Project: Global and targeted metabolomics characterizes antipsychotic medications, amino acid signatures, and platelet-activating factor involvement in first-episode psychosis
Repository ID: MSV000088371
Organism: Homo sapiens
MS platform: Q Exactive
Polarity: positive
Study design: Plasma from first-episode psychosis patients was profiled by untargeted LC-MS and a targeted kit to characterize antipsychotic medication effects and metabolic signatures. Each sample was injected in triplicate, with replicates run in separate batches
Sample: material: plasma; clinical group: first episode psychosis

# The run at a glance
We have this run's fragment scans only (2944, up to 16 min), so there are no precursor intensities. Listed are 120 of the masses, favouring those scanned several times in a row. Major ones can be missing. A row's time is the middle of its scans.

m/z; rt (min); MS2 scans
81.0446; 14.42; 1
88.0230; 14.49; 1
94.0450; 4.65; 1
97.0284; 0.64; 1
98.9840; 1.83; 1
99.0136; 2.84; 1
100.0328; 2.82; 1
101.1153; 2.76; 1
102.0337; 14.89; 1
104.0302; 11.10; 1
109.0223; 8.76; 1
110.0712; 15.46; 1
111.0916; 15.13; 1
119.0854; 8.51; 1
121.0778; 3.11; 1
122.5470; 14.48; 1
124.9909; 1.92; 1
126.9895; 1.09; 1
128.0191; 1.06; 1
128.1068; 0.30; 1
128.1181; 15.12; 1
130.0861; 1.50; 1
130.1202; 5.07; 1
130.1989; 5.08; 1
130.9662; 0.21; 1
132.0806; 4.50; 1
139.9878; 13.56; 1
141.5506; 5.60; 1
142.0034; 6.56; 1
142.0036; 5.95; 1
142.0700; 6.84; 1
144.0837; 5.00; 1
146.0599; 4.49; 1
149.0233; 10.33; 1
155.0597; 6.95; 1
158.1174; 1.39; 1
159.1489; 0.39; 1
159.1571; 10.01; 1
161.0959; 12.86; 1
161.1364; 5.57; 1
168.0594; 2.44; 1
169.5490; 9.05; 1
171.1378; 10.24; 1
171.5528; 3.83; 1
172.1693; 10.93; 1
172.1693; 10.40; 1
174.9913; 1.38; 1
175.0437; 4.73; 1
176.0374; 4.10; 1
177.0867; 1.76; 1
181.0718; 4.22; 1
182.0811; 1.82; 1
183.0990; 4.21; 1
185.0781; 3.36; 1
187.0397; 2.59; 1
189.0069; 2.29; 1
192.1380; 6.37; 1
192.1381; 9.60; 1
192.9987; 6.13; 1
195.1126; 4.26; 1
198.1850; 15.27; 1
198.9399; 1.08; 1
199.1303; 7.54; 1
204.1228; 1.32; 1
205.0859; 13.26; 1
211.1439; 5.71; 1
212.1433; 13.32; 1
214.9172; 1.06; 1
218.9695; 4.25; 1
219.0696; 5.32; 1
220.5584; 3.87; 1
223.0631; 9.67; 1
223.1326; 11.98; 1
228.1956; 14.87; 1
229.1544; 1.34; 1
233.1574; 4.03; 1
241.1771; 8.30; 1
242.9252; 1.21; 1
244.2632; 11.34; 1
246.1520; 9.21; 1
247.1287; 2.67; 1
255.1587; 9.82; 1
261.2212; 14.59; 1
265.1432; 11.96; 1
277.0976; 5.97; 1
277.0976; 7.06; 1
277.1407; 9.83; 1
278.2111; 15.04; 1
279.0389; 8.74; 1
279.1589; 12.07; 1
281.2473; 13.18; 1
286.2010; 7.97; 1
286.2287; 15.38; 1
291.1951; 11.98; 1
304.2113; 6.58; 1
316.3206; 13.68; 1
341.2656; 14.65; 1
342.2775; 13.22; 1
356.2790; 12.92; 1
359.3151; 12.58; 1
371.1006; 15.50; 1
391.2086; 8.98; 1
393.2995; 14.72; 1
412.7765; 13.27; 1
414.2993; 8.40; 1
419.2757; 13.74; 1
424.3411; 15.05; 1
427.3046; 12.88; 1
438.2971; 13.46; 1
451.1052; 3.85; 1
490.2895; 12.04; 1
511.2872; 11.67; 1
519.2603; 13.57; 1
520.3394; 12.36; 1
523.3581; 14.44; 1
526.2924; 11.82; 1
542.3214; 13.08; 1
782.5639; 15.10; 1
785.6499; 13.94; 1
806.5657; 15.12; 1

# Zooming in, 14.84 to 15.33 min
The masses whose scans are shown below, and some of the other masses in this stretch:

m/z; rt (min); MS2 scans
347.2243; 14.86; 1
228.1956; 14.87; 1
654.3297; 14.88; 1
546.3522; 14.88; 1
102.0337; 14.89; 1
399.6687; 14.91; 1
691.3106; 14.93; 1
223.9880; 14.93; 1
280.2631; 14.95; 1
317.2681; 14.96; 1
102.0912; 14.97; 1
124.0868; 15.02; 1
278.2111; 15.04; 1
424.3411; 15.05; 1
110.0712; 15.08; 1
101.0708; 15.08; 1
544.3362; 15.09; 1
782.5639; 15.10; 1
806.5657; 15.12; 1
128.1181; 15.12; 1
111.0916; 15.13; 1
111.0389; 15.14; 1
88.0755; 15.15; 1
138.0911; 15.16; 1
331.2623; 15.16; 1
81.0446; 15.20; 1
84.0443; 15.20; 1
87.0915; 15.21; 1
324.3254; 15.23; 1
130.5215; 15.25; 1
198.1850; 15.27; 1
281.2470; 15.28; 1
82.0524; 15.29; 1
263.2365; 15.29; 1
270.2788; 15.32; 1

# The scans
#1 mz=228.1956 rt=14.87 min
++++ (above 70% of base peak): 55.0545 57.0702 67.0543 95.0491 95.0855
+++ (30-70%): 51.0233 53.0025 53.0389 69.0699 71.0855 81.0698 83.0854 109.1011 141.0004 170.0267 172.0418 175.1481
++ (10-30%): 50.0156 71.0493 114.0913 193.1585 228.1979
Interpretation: The ion is C13H26NO2+.
Fragment ions: 50.0156 C4H2+•; 51.0233 C4H3+; 53.0025 C3HO+; 53.0389 C4H5+ loss of C9H21NO2; 55.0545 C4H7+ loss of C9H19NO2; 57.0702 C4H9+ loss of C9H17NO2; 67.0543 C5H7+ loss of C8H19NO2; 69.0699 C5H9+ loss of C8H17NO2; 71.0493 C4H7O+ loss of C9H19NO; 71.0855 C5H11+ loss of C8H15NO2; 81.0698 C6H9+ loss of C7H17NO2; 83.0854 C6H11+ loss of C7H15NO2; 95.0491 C6H7O+; 95.0855 C7H11+ loss of C6H15NO2; 109.1011 C8H13+ loss of C5H13NO2; 114.0913 C6H12NO+ loss of C7H14O; 175.1481 C13H19+ loss of 2 H2O + NH3; 193.1585 C13H21O+ loss of H2O + NH3; 228.1979 C13H26NO2+ precursor

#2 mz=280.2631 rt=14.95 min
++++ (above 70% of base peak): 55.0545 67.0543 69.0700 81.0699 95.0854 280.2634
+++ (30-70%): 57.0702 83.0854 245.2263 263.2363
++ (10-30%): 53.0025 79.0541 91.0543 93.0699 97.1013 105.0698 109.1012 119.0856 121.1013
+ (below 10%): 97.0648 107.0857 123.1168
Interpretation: The ion is C18H34NO+. Likely class: Fatty Acyls.
Fragment ions: 53.0025 C3HO+; 55.0545 C4H7+; 57.0702 C4H9+; 67.0543 C5H7+; 69.0700 C5H9+; 79.0541 C6H7+; 81.0699 C6H9+ loss of C12H25NO; 83.0854 C6H11+ loss of C12H23NO; 91.0543 C7H7+; 93.0699 C7H9+ loss of C11H25NO; 95.0854 C7H11+ loss of C11H23NO; 97.0648 C6H9O+ loss of C12H25N; 97.1013 C7H13+ loss of C11H21NO; 105.0698 C8H9+; 107.0857 C8H11+ loss of C10H23NO; 109.1012 C8H13+ loss of C10H21NO; 119.0856 C9H11+; 121.1013 C9H13+ loss of C9H21NO; 123.1168 C9H15+ loss of C9H19NO; 245.2263 C18H29+ loss of H2O + NH3; 263.2363 C18H31O+ loss of NH3; 280.2634 C18H34NO+ precursor

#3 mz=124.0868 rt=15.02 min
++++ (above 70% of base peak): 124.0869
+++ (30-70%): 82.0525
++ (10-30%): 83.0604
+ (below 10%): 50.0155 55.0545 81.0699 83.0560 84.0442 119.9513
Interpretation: The ion is C6H10N3+.
Fragment ions: 55.0545 C4H7+ loss of C2H3N3; 83.0604 C4H7N2+ loss of C2H3N; 124.0869 C6H10N3+ precursor

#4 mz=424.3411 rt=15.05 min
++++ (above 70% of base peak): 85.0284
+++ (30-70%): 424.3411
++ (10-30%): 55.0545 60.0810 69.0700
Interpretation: The ion is C25H46NO4+. Likely class: Fatty Acyls.
Fragment ions: 55.0545 C4H7+; 60.0810 C3H10N+; 69.0700 C5H9+; 85.0284 C4H5O2+; 424.3411 C25H46NO4+ precursor

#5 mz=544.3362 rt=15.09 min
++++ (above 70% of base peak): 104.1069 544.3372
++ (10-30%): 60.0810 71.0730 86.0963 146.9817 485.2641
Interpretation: Ion C26H52NNaO7P+, likely [M+Na]+ of C26H52NO7P; structure open. Likely class: Glycerophospholipids.
Fragment ions: 60.0810 C3H10N+; 86.0963 C5H12N+; 104.1069 C5H14NO+; 146.9817 C2H5NaO4P+; 485.2641 C23H43NaO7P+ loss of C3H9N; 544.3372 C26H52NNaO7P+ precursor

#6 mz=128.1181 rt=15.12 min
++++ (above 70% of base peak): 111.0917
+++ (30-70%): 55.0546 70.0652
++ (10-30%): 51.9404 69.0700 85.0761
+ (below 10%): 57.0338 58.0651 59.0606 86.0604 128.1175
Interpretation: Ion C6H14N3+, likely [M+H]+ of C6H13N3; structure open.
Fragment ions: 55.0546 C4H7+ loss of C2H7N3; 58.0651 C3H8N+ loss of C3H6N2; 59.0606 C2H7N2+ loss of C4H7N; 69.0700 C5H9+ loss of CH5N3; 70.0652 C4H8N+ loss of C2H6N2; 85.0761 C4H9N2+ loss of C2H5N; 111.0917 C6H11N2+ loss of NH3; 128.1175 C6H14N3+ precursor
Structure candidates for C6H13N3 [M+H]+, most likely first: 0.23 2-(2-methyl-4,5-dihydroimidazol-1-yl)ethanamine, CC1=NCCN1CCN; 0.06 (2-methyl-1,4,5,6-tetrahydropyrimidin-6-yl)methanamine, CC1=NCCC(CN)N1; 0.04 2,6-dimethyl-1,4,5,6-tetrahydropyrimidin-4-amine, CC1=NC(N)CC(C)N1; 0.67 other

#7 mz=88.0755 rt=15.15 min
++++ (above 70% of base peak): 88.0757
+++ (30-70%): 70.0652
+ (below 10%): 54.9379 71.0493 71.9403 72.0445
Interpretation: Ion C4H10NO+, likely [M+H]+ of C4H9NO; structure open.
Fragment ions: 70.0652 C4H8N+ loss of H2O; 71.0493 C4H7O+ loss of NH3; 72.0445 C3H6NO+ loss of CH4; 88.0757 C4H10NO+ precursor
Structure candidates for C4H9NO [M+H]+, most likely first: 0.36 Butyramide, CCCC(N)=O; 0.18 Isobutyramide, CC(C)C(N)=O; 0.46 other

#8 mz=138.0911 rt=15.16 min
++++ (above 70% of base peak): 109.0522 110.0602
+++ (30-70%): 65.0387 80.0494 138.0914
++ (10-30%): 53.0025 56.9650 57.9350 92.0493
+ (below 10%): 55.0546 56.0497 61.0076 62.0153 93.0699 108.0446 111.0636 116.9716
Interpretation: Ion C8H12NO+, likely [M+H]+ of C8H11NO; structure open. Likely class: Phenol ethers.
Fragment ions: 53.0025 C3HO+ loss of C5H11N; 55.0546 C4H7+ loss of C4H5NO; 56.0497 C3H6N+ loss of C5H6O; 65.0387 C5H5+ loss of C3H7NO; 80.0494 C5H6N+ loss of C3H6O; 92.0493 C6H6N+ loss of C2H6O; 93.0699 C7H9+ loss of CH3NO; 108.0446 C6H6NO+ loss of C2H6; 109.0522 C6H7NO+•; 110.0602 C6H8NO+ loss of C2H4; 138.0914 C8H12NO+ precursor
Structure candidates for C8H11NO [M+H]+, most likely first: 0.49 o-phenetidine, CCOc1ccccc1N; 0.11 p-phenetidine, CCOc1ccc(N)cc1; 0.40 other

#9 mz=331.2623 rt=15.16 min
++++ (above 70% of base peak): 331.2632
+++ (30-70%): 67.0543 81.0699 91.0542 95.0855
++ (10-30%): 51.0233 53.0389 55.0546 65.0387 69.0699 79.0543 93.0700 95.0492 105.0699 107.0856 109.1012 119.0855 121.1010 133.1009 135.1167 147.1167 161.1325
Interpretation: The ion is C22H35O2+.
Fragment ions: 51.0233 C4H3+; 53.0389 C4H5+; 55.0546 C4H7+; 65.0387 C5H5+; 67.0543 C5H7+; 69.0699 C5H9+; 79.0543 C6H7+; 81.0699 C6H9+; 91.0542 C7H7+; 93.0700 C7H9+; 95.0492 C6H7O+; 95.0855 C7H11+; 105.0699 C8H9+; 107.0856 C8H11+; 109.1012 C8H13+; 119.0855 C9H11+; 121.1010 C9H13+; 133.1009 C10H13+ loss of C12H22O2; 135.1167 C10H15+ loss of C12H20O2; 147.1167 C11H15+ loss of C11H20O2; 161.1325 C12H17+ loss of C10H18O2; 331.2632 C22H35O2+ precursor

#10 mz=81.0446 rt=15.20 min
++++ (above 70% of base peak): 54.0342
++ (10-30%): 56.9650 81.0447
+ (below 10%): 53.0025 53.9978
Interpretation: The ion is C4H5N2+. May be an in-source fragment.
Fragment ions: 54.0342 C3H4N+ loss of HCN; 81.0447 C4H5N2+ precursor

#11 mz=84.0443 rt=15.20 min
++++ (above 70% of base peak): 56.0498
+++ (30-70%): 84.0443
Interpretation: The ion is C4H6NO+.
Fragment ions: 56.0498 C3H6N+ loss of CO; 84.0443 C4H6NO+ precursor

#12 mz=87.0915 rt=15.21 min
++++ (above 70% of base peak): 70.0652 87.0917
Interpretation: Ion C4H11N2+, likely [M+H]+ of C4H10N2; structure open.
Fragment ions: 70.0652 C4H8N+ loss of NH3; 87.0917 C4H11N2+ precursor
Structure candidates for C4H10N2 [M+H]+, most likely first: 0.06 2-methylcyclopropane-1,1-diamine, CC1CC1(N)N; 0.05 2-(methylideneamino)propan-2-amine, C=NC(C)(C)N; 0.89 other

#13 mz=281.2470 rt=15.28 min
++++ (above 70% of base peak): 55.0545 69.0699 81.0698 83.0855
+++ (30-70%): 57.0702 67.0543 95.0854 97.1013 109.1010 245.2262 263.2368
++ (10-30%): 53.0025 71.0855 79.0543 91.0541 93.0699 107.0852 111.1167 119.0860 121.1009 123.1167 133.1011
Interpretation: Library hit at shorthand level: FA 18:2 | C18H32O2 | [M+H]+. The chain is known only by its carbons and double bonds. Belongs to fatty acid.
Fragment ions: 55.0545 C4H7+; 57.0702 C4H9+; 67.0543 C5H7+; 69.0699 C5H9+; 71.0855 C5H11+; 79.0543 C6H7+; 81.0698 C6H9+; 83.0855 C6H11+ loss of C12H22O2; 91.0541 C7H7+; 93.0699 C7H9+ loss of C11H24O2; 95.0854 C7H11+ loss of C11H22O2; 97.1013 C7H13+ loss of C11H20O2; 107.0852 C8H11+ loss of C10H22O2; 109.1010 C8H13+ loss of C10H20O2; 111.1167 C8H15+ loss of C10H18O2; 119.0860 C9H11+; 121.1009 C9H13+ loss of C9H20O2; 123.1167 C9H15+ loss of C9H18O2; 133.1011 C10H13+; 245.2262 C18H29+ loss of 2 H2O; 263.2368 C18H31O+ loss of H2O

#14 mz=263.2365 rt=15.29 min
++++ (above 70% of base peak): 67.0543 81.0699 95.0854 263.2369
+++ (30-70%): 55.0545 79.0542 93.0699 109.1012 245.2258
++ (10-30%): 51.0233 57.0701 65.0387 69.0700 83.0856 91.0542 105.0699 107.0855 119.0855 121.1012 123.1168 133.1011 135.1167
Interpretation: Elutes with scan 13, and the two masses fit one molecule, C18H32O2, as [M+H]+ there and [M+H-H2O]+ here. So this ion is probably C18H31O+.
Fragment ions: 51.0233 C4H3+; 55.0545 C4H7+; 57.0701 C4H9+; 65.0387 C5H5+ loss of C13H26O; 67.0543 C5H7+ loss of C13H24O; 69.0700 C5H9+ loss of C13H22O; 79.0542 C6H7+ loss of C12H24O; 81.0699 C6H9+ loss of C12H22O; 83.0856 C6H11+ loss of C12H20O; 91.0542 C7H7+ loss of C11H24O; 93.0699 C7H9+ loss of C11H22O; 95.0854 C7H11+ loss of C11H20O; 105.0699 C8H9+ loss of C10H22O; 107.0855 C8H11+ loss of C10H20O; 109.1012 C8H13+ loss of C10H18O; 119.0855 C9H11+ loss of C9H20O; 121.1012 C9H13+ loss of C9H18O; 123.1168 C9H15+ loss of C9H16O; 133.1011 C10H13+ loss of C8H18O; 135.1167 C10H15+ loss of C8H16O; 245.2258 C18H29+ loss of H2O; 263.2369 C18H31O+ precursor

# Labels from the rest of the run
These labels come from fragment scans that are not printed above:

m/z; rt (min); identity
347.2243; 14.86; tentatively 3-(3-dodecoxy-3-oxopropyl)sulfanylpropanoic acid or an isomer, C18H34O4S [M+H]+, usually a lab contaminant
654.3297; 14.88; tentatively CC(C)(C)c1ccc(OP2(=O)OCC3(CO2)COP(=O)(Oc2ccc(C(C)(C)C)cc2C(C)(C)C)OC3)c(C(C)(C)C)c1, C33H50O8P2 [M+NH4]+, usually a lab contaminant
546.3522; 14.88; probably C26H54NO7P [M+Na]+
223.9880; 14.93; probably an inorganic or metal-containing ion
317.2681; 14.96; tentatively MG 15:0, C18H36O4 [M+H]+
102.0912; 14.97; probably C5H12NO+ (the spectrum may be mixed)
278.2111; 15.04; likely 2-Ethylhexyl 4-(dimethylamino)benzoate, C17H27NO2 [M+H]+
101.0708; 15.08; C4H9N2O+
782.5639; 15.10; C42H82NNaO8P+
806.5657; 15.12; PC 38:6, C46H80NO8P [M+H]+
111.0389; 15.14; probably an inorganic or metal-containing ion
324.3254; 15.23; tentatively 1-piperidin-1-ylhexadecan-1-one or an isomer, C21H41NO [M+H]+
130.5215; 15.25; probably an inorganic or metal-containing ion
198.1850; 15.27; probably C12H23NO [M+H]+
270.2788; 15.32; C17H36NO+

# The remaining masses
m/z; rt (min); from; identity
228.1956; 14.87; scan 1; C13H26NO2+
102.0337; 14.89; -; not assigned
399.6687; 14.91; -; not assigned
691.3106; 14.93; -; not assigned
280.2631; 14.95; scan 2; C18H34NO+
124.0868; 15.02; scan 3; C6H10N3+
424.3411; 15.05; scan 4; C25H46NO4+
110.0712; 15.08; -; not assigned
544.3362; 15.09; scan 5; probably C26H52NO7P [M+Na]+
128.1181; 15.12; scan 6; probably C6H13N3 [M+H]+
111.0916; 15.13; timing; probably [M+H-NH3]+ of the molecule that gives 128.1181 (C6H13N3)
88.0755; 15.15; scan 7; probably C4H9NO [M+H]+
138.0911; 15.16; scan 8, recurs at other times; probably C8H11NO [M+H]+ (perhaps background, or a peak's tail)
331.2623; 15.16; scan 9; C22H35O2+
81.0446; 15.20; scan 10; probably C4H5N2+
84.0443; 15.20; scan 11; C4H6NO+
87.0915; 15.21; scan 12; probably C4H10N2 [M+H]+
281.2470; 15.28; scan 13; putatively FA 18:2, C18H32O2 [M+H]+
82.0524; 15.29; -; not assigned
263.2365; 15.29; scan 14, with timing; probably [M+H-H2O]+ of the molecule that gives 281.2470 (putatively FA 18:2)

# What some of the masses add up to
- At 15.12 min, 2 masses probably come from one molecule, C6H13N3: 128.1181 [M+H]+ and 111.0916 [M+H-NH3]+.
- At 15.28 min, 2 masses probably come from one molecule, putatively FA 18:2 (C18H32O2): 281.2470 [M+H]+ and 263.2365 [M+H-H2O]+.